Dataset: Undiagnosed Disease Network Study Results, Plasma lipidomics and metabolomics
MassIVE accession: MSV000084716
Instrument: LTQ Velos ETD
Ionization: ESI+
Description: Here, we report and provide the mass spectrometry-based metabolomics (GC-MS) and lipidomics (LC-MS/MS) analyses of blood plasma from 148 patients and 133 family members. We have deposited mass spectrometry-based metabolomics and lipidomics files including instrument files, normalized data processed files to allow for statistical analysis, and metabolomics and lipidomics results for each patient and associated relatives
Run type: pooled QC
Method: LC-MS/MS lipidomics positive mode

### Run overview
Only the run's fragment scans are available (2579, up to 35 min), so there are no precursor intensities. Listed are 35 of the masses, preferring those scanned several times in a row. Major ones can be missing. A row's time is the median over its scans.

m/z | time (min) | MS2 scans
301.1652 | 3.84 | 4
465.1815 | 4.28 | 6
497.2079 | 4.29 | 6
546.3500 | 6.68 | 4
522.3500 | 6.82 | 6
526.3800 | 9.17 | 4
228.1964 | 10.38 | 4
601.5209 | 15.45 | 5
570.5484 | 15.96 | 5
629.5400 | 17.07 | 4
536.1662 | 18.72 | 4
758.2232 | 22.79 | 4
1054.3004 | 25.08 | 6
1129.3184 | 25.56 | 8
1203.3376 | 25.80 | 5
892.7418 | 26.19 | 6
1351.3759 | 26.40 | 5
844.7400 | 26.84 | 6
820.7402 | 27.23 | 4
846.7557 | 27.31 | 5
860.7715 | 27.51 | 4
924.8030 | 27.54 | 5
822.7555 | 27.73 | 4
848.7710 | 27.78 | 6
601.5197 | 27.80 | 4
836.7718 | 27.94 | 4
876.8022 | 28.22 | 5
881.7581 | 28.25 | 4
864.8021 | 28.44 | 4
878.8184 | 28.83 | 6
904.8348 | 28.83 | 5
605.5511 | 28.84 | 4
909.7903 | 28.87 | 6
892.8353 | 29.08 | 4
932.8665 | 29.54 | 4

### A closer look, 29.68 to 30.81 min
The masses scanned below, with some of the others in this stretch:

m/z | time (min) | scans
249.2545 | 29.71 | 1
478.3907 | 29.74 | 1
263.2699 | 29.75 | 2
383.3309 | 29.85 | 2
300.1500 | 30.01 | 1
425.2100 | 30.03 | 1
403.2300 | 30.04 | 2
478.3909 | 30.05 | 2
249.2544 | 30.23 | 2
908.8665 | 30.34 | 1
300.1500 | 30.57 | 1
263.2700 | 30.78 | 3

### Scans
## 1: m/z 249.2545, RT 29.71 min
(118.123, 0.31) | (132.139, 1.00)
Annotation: Low-mass fragments fit 132.139 C7H18NO+, 118.123 C6H16NO+. No formula scored well. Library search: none.

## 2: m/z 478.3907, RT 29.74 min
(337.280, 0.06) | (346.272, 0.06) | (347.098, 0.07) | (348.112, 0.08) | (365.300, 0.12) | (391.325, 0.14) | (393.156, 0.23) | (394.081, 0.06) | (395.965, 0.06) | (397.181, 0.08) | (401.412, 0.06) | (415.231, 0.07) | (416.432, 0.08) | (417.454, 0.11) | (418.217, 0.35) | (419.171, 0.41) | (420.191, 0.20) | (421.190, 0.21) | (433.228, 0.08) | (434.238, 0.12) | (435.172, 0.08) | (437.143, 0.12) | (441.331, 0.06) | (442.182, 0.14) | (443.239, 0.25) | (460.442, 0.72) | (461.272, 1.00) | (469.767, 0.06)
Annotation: Ion formula probably C29H52NO4+. This scan alone may not settle the call.

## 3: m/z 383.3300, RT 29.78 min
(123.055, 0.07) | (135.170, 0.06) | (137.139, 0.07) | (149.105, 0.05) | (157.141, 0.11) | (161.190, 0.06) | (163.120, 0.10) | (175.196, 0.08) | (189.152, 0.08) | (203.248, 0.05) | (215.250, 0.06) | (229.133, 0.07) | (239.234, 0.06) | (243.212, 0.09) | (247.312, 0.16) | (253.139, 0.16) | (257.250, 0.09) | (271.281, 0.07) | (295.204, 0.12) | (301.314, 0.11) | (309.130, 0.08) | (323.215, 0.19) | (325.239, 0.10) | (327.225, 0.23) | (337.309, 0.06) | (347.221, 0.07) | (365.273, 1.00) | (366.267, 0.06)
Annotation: Ion formula probably C27H43O+. This scan alone may not settle the call.

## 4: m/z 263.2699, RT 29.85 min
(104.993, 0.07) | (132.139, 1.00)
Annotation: Ion formula probably C14H35N2O2+.
Peak formulas, by exact mass: m/z 132.139 C7H18NO+ (loss of C7H17NO)

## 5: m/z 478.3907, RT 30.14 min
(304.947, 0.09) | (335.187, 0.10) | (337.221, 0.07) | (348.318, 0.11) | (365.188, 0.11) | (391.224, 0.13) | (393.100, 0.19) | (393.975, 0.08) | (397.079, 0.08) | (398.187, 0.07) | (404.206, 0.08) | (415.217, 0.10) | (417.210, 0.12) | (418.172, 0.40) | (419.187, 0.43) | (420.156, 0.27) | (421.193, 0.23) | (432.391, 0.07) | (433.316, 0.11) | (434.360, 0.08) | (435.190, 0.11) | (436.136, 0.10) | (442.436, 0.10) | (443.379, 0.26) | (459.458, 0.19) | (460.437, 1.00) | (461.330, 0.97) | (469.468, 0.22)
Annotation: Ion formula probably C29H52NO4+.

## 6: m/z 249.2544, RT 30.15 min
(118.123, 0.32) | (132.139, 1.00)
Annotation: Low-mass fragments fit 132.139 C7H18NO+, 118.123 C6H16NO+. No formula scored well. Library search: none.

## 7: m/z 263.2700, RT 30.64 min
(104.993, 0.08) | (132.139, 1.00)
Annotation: Ion formula probably C14H35N2O2+.
Peak formulas, by exact mass: m/z 132.139 C7H18NO+ (loss of C7H17NO)

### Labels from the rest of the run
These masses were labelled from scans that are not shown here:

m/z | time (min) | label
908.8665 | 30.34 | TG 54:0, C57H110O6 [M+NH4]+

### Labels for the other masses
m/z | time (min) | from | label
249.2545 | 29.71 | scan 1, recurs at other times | unassigned (perhaps background, or a peak's tail)
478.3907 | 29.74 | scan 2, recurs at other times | tentatively C29H52NO4+ (perhaps background, or a peak's tail)
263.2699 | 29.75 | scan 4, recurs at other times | tentatively C14H35N2O2+ (perhaps background, or a peak's tail)
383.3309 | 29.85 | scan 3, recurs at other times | tentatively C27H43O+ (perhaps background, or a peak's tail)
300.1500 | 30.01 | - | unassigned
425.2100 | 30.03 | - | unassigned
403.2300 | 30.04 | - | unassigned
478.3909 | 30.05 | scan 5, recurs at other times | tentatively C29H52NO4+ (perhaps background, or a peak's tail)
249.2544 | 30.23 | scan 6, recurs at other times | unassigned (perhaps background, or a peak's tail)
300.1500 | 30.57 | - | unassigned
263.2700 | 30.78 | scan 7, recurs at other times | tentatively C14H35N2O2+ (perhaps background, or a peak's tail)